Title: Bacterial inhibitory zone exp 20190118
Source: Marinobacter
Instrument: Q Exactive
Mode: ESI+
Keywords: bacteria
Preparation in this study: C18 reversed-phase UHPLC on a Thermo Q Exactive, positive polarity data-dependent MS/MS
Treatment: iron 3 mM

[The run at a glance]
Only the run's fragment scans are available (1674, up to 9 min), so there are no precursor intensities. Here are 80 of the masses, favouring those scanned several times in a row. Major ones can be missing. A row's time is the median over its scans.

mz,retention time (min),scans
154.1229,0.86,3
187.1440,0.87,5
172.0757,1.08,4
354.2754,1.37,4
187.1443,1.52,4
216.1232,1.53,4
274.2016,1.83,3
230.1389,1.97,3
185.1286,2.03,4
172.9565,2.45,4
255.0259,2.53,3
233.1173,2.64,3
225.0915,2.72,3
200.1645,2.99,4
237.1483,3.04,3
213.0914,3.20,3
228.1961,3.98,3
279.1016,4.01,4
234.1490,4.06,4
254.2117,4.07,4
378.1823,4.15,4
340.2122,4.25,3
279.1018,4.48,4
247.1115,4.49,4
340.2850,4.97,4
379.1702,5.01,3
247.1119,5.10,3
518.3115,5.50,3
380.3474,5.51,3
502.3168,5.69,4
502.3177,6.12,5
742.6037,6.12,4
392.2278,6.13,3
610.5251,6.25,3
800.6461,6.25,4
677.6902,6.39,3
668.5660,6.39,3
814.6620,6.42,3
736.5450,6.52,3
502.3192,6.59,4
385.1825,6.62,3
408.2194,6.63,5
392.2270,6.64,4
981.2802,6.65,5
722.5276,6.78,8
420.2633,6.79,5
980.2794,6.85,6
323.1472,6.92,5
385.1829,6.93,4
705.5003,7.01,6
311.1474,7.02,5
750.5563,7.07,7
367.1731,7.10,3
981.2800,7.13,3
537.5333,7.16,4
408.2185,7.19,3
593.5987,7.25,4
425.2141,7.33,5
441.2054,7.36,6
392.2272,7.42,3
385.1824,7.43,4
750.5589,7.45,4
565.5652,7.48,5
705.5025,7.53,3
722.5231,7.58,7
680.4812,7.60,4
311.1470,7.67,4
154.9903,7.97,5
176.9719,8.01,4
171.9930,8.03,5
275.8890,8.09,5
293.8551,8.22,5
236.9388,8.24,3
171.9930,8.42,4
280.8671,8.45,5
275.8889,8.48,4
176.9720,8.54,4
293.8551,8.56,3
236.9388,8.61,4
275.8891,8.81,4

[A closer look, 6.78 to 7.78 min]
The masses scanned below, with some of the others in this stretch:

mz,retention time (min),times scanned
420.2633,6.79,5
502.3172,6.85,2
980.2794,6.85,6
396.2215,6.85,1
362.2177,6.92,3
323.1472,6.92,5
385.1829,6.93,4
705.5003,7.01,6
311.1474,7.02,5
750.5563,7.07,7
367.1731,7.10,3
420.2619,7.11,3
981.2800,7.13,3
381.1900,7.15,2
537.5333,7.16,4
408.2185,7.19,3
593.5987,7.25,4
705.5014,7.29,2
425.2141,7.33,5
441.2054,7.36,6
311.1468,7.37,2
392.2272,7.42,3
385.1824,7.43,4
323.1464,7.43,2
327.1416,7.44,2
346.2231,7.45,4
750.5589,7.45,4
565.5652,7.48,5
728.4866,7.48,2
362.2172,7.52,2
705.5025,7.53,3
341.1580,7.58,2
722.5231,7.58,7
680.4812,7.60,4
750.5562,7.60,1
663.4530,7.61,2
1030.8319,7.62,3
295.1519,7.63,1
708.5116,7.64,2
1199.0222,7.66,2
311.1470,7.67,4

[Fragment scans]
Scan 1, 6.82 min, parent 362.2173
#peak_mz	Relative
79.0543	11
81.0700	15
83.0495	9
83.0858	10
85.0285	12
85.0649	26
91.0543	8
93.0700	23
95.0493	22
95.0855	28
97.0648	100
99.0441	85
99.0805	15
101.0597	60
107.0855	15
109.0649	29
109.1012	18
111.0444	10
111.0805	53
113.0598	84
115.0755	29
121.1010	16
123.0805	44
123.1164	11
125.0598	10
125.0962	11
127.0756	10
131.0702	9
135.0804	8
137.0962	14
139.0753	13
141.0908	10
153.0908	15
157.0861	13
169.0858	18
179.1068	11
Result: Ion C17H32NO7+, likely [M+NH4]+ of C17H28O7; structure open. Confidence 0.84.
Annotated peaks:
  179.1068 C11H15O2+
  169.0858 C9H13O3+ (C8H19NO4 lost)
  157.0861 C8H13O3+
  153.0908 C9H13O2+
  141.0908 C8H13O2+
  139.0753 C8H11O2+
  137.0962 C9H13O+
  135.0804 C9H11O+
  131.0702 C6H11O3+
  127.0756 C7H11O2+
  125.0962 C8H13O+
  125.0598 C7H9O2+
  123.1164 C9H15+
  121.1010 C9H13+
  115.0755 C6H11O2+
  113.0598 C6H9O2+
  111.0805 C7H11O+
  111.0444 C6H7O2+
  109.1012 C8H13+
  109.0649 C7H9O+
  107.0855 C8H11+
  101.0597 C5H9O2+
  99.0805 C6H11O+
  99.0441 C5H7O2+
  97.0648 C6H9O+
  95.0855 C7H11+
  95.0493 C6H7O+
  93.0700 C7H9+
  91.0543 C7H7+
  85.0649 C5H9O+
  85.0285 C4H5O2+
  83.0858 C6H11+
  83.0495 C5H7O+
  81.0700 C6H9+
  79.0543 C6H7+

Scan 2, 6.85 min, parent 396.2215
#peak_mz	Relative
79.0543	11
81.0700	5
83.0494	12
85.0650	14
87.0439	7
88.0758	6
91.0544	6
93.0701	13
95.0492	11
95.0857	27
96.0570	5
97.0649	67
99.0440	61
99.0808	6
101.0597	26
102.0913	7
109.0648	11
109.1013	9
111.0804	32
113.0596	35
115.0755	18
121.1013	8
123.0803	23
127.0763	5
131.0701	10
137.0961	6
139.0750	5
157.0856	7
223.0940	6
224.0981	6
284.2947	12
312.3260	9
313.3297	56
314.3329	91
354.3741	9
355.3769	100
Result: Best ion formula, uncertain: C17H34NO9+. Another ion of the same compound would help confirm this. Confidence 0.57.
Annotated peaks:
  157.0856 C8H13O3+
  139.0750 C8H11O2+
  137.0961 C9H13O+
  131.0701 C6H11O3+
  127.0763 C7H11O2+
  121.1013 C9H13+
  115.0755 C6H11O2+
  113.0596 C6H9O2+
  111.0804 C7H11O+
  109.1013 C8H13+
  109.0648 C7H9O+
  102.0913 C5H12NO+
  101.0597 C5H9O2+
  99.0808 C6H11O+
  99.0440 C5H7O2+
  97.0649 C6H9O+
  95.0857 C7H11+
  95.0492 C6H7O+
  93.0701 C7H9+
  91.0544 C7H7+
  88.0758 C4H10NO+
  87.0439 C4H7O2+
  85.0650 C5H9O+
  83.0494 C5H7O+
  81.0700 C6H9+
  79.0543 C6H7+

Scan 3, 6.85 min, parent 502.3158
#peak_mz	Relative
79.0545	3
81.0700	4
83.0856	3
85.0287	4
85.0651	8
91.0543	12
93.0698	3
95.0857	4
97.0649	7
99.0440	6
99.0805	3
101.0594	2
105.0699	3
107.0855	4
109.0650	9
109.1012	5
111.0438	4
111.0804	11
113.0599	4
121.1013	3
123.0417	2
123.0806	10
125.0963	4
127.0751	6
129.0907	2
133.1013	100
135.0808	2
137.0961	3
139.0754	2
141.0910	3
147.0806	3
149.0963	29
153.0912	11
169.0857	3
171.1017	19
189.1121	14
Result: [M+NH4]+ of C29H40O6, probably CCCc1ccc(C2OC(C(O)CO)C3OC(c4ccc(CCC)cc4)OC(CCC)C3O2)cc1. Confidence 0.78. Class: Benzene and substituted derivatives.
Possible structures for C29H40O6 [M+NH4]+ (probability):
  CCCc1ccc(C2OC(C(O)CO)C3OC(c4ccc(CCC)cc4)OC(CCC)C3O2)cc1 78%
  none of these 22%
Annotated peaks:
  189.1121 C9H17O4+
  171.1017 C9H15O3+
  153.0912 C9H13O2+
  149.0963 C10H13O+
  133.1013 C10H13+
  127.0751 C7H11O2+
  113.0599 C6H9O2+
  111.0804 C7H11O+
  109.1012 C8H13+
  109.0650 C7H9O+
  99.0440 C5H7O2+
  97.0649 C6H9O+
  95.0857 C7H11+
  91.0543 C7H7+ benzyl/tropylium
  85.0651 C5H9O+
  81.0700 C6H9+

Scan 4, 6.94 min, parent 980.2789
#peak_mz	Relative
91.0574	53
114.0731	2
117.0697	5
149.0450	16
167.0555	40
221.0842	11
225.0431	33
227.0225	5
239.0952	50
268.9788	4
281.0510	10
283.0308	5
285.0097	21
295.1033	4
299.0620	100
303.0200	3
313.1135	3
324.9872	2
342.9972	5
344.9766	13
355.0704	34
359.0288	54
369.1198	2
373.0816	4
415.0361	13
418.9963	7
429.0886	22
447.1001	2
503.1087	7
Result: Reads as siloxane background ion. Confidence 0.95.

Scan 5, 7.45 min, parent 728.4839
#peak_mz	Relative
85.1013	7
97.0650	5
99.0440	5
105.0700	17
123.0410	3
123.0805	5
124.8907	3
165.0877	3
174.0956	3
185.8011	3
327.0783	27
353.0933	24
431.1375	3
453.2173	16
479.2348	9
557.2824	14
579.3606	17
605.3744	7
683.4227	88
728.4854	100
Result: Small ions: 105.0700 C8H9+, 97.0650 C6H9O+, 85.1013 C6H13+.

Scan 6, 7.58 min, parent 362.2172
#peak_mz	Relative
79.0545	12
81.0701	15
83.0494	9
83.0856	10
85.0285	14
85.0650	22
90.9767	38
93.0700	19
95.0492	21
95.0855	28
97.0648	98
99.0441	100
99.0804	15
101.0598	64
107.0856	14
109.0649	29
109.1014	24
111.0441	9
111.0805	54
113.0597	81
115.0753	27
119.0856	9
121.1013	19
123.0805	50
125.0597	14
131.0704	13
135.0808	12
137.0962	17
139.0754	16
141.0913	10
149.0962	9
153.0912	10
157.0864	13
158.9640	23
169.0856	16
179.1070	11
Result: Ion C17H32NO7+, likely [M+NH4]+ of C17H28O7; structure open. Confidence 0.84.
Annotated peaks:
  179.1070 C11H15O2+
  169.0856 C9H13O3+ (C8H19NO4 lost)
  157.0864 C8H13O3+
  153.0912 C9H13O2+
  149.0962 C10H13O+
  141.0913 C8H13O2+
  139.0754 C8H11O2+
  137.0962 C9H13O+
  135.0808 C9H11O+
  131.0704 C6H11O3+
  125.0597 C7H9O2+
  121.1013 C9H13+
  119.0856 C9H11+
  115.0753 C6H11O2+
  113.0597 C6H9O2+
  111.0805 C7H11O+
  111.0441 C6H7O2+
  109.1014 C8H13+
  109.0649 C7H9O+
  107.0856 C8H11+
  101.0598 C5H9O2+
  99.0804 C6H11O+
  99.0441 C5H7O2+
  97.0648 C6H9O+
  95.0855 C7H11+
  95.0492 C6H7O+
  93.0700 C7H9+
  85.0650 C5H9O+
  85.0285 C4H5O2+
  83.0856 C6H11+
  83.0494 C5H7O+
  81.0701 C6H9+
  79.0545 C6H7+

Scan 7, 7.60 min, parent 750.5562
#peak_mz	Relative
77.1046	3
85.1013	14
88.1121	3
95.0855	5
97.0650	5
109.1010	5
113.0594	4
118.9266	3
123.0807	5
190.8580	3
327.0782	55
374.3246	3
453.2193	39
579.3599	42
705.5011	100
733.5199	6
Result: Mass differences fit C2H7N to 705.5011. Small ions: 85.1013 C6H13+.

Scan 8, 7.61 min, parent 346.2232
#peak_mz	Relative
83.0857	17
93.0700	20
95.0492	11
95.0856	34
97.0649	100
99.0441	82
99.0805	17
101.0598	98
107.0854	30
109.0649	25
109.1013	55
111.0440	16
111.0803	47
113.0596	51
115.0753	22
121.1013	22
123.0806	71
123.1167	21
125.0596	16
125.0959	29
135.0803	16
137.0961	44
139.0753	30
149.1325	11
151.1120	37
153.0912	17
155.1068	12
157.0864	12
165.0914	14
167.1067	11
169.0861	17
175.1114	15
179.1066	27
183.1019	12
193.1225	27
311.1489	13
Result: Ion C17H32NO6+, likely [M+NH4]+ of C17H28O6; structure open. Confidence 0.86.
Annotated peaks:
  183.1019 C10H15O3+ (C7H17NO3 lost)
  179.1066 C11H15O2+
  175.1114 C12H15O+
  169.0861 C9H13O3+ (C8H19NO3 lost)
  167.1067 C10H15O2+ (C7H17NO4 lost)
  165.0914 C10H13O2+
  157.0864 C8H13O3+ (C9H19NO3 lost)
  155.1068 C9H15O2+ (C8H17NO4 lost)
  153.0912 C9H13O2+ (C8H19NO4 lost)
  151.1120 C10H15O+ (C7H17NO5 lost)
  149.1325 C11H17+ (C6H15NO6 lost)
  139.0753 C8H11O2+
  137.0961 C9H13O+
  135.0803 C9H11O+
  125.0959 C8H13O+
  125.0596 C7H9O2+
  123.1167 C9H15+
  121.1013 C9H13+
  115.0753 C6H11O2+
  113.0596 C6H9O2+
  111.0803 C7H11O+
  111.0440 C6H7O2+
  109.1013 C8H13+
  109.0649 C7H9O+
  107.0854 C8H11+
  101.0598 C5H9O2+
  99.0805 C6H11O+
  99.0441 C5H7O2+
  97.0649 C6H9O+
  95.0856 C7H11+
  95.0492 C6H7O+
  93.0700 C7H9+
  83.0857 C6H11+

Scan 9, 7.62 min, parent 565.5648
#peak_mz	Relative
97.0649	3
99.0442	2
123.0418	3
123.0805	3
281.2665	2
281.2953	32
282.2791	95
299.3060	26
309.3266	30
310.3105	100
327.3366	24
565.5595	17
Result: [M+H]+ of C36H72N2O2; probably N-[2-(hexadecanoylamino)ethyl]octadecanamide, CCCCCCCCCCCCCCCCCC(=O)NCCNC(=O)CCCCCCCCCCCCCCC or a near isomer. Confidence 0.73. Class: Fatty Acyls.
Annotated peaks:
  327.3366 C20H43N2O+
  310.3105 C20H40NO+
  309.3266 C20H41N2+
  299.3060 C18H39N2O+
  282.2791 C18H36NO+
  281.2953 C18H37N2+

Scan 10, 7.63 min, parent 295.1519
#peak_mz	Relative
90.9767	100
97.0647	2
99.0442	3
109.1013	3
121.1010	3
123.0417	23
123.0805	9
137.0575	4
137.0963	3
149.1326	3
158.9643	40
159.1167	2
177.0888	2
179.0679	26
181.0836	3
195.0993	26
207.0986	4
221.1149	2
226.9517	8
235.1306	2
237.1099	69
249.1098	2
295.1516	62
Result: Best ion formula, uncertain: C14H24NaO5+. Confidence 0.58.
Annotated peaks:
  295.1516 C14H24NaO5+ precursor
  237.1099 C11H18NaO4+ (C3H6O lost)
  195.0993 C9H16NaO3+ (C5H8O2 lost)
  179.0679 C8H12NaO3+ (C6H12O2 lost)
  123.0417 C5H8NaO2+ (C9H16O3 lost)

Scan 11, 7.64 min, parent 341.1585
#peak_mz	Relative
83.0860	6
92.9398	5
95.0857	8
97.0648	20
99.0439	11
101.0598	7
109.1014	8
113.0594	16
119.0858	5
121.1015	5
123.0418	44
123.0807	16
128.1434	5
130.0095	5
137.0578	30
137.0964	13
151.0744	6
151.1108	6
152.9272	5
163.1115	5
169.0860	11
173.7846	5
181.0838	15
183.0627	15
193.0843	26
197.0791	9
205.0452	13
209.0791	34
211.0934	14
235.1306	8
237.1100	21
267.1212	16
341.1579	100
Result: Ion C15H26NaO7+, likely [M+Na]+ of C15H26O7; structure open. Confidence 0.75.
Annotated peaks:
  341.1579 C15H26NaO7+ precursor
  267.1212 C12H20NaO5+ (C3H6O2 lost)
  237.1100 C11H18NaO4+ (C4H8O3 lost)
  235.1306 C12H20NaO3+ (C3H6O4 lost)
  211.0934 C9H16NaO4+ (C6H10O3 lost)
  209.0791 C9H14NaO4+ (C6H12O3 lost)
  197.0791 C8H14NaO4+ (C7H12O3 lost)
  193.0843 C9H14NaO3+ (C6H12O4 lost)
  183.0627 C7H12NaO4+ (C8H14O3 lost)
  181.0838 C8H14NaO3+ (C7H12O4 lost)
  169.0860 C9H13O3+ (C6H13NaO4 lost)
  163.1115 C11H15O+
  137.0964 C9H13O+
  137.0578 C6H10NaO2+
  123.0418 C5H8NaO2+
  121.1015 C9H13+
  119.0858 C9H11+
  113.0594 C6H9O2+
  109.1014 C8H13+
  101.0598 C5H9O2+
  99.0439 C5H7O2+
  97.0648 C6H9O+
  95.0857 C7H11+
  83.0860 C6H11+

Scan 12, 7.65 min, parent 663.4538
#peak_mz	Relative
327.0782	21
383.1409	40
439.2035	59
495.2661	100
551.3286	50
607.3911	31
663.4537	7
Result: Neutral formula C42H63O4P ([M+H]+); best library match Tris(2,4-di-tert-butylphenyl)phosphate, SMILES CC(C)(C)c1ccc(OP(=O)(Oc2ccc(C(C)(C)C)cc2C(C)(C)C)Oc2ccc(C(C)(C)C)cc2C(C)(C)C)c(C(C)(C)C)c1. (Organic acids and derivatives > Organic phosphoric acids and derivatives).
Annotated peaks:
  663.4537 C42H64O4P+ precursor
  607.3911 C38H56O4P+ (C4H8 lost)
  551.3286 C34H48O4P+ (C8H16 lost)
  495.2661 C30H40O4P+ (C12H24 lost)
  439.2035 C26H32O4P+
  383.1409 C22H24O4P+

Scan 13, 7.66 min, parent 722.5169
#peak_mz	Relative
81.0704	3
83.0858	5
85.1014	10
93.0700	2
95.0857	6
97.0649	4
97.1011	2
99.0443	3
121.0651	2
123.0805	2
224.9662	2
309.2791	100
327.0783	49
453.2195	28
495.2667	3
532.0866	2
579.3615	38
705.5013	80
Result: Small ions: 95.0857 C7H11+, 85.1014 C6H13+, 83.0858 C6H11+.

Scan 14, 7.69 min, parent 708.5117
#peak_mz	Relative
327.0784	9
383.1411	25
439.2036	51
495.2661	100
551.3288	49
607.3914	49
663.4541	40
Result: Ranked ion formulas (unconfirmed): C44H71NO4P+, score 0.12. Mass differences fit C2H7N to 663.4541.

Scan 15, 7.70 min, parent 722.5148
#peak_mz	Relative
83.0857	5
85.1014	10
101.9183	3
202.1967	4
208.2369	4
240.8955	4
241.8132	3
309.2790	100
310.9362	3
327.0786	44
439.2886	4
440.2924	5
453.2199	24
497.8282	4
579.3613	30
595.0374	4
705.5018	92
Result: Small ions: 85.1014 C6H13+, 83.0857 C6H11+.

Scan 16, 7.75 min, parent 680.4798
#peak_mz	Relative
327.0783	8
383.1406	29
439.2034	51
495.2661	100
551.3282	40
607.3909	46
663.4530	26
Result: Elutes with scan 12, and together they fit one molecule, C42H63O4P, as [M+H]+ there and [M+NH4]+ here. Tris(2,4-di-tert-butylphenyl)phosphate, CC(C)(C)c1ccc(OP(=O)(Oc2ccc(C(C)(C)C)cc2C(C)(C)C)Oc2ccc(C(C)(C)C)cc2C(C)(C)C)c(C(C)(C)C)c1 or a close isomer (C42H63O4P, [M+NH4]+). Confidence 0.92. Class: Organic phosphoric acids and derivatives.
Possible structures for C42H63O4P [M+NH4]+ (probability):
  Tris(2,4-di-tert-butylphenyl)phosphate, CC(C)(C)c1ccc(OP(=O)(Oc2ccc(C(C)(C)C)cc2C(C)(C)C)Oc2ccc(C(C)(C)C)cc2C(C)(C)C)c(C(C)(C)C)c1 42%
  none of these 58%
Annotated peaks:
  663.4530 C42H64O4P+ (NH3 lost)
  607.3909 C38H56O4P+ (C4H11N lost)
  551.3282 C34H48O4P+ (C8H19N lost)
  495.2661 C30H40O4P+ (C12H27N lost)
  439.2034 C26H32O4P+
  383.1406 C22H24O4P+
  327.0783 C18H16O4P+

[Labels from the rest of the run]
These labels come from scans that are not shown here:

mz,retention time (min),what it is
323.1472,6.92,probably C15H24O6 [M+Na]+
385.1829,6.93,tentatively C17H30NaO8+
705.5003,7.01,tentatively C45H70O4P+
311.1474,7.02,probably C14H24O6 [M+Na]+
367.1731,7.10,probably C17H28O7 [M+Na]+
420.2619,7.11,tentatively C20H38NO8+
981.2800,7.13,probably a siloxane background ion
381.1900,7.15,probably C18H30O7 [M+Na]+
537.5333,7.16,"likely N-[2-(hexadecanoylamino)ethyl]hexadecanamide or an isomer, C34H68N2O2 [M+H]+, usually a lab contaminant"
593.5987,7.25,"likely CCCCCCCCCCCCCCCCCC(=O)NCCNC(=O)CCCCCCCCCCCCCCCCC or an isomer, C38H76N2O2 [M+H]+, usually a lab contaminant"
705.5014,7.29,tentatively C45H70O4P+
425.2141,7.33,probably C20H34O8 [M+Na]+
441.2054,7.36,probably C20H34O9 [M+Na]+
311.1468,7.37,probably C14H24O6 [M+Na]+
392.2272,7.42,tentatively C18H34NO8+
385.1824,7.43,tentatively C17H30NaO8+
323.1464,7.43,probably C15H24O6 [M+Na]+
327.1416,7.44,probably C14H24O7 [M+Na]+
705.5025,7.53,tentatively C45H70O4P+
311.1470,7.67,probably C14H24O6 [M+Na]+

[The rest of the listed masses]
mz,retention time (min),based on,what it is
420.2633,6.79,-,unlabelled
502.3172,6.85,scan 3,"likely CCCc1ccc(C2OC(C(O)CO)C3OC(c4ccc(CCC)cc4)OC(CCC)C3O2)cc1, C29H40O6 [M+NH4]+"
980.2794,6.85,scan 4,probably a siloxane background ion
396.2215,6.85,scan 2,tentatively C17H34NO9+
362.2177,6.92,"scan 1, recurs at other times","probably C17H28O7 [M+NH4]+ (perhaps background, or a peak's tail)"
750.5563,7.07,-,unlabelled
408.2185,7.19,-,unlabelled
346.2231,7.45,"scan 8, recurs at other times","probably C17H28O6 [M+NH4]+ (perhaps background, or a peak's tail)"
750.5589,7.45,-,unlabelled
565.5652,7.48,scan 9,"likely N-[2-(hexadecanoylamino)ethyl]octadecanamide or an isomer, C36H72N2O2 [M+H]+, usually a lab contaminant"
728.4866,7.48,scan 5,unlabelled
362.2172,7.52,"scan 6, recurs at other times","probably C17H28O7 [M+NH4]+ (perhaps background, or a peak's tail)"
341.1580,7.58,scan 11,probably C15H26O7 [M+Na]+
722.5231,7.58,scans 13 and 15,unlabelled
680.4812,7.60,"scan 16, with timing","probably [M+NH4]+ of the molecule that gives 663.4530 (putatively Tris(2,4-di-tert-butylphenyl)phosphate), usually a lab contaminant"
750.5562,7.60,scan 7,unlabelled
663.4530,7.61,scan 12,"putatively Tris(2,4-di-tert-butylphenyl)phosphate, C42H63O4P [M+H]+, usually a lab contaminant"
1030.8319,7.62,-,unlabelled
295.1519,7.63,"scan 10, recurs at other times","tentatively C14H24NaO5+ (perhaps background, or a peak's tail)"
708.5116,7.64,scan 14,unlabelled
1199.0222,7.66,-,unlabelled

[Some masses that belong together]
- At 7.61 min, 2 masses probably come from one molecule, putatively Tris(2,4-di-tert-butylphenyl)phosphate (C42H63O4P), usually a lab contaminant: 663.4530 [M+H]+ and 680.4812 [M+NH4]+.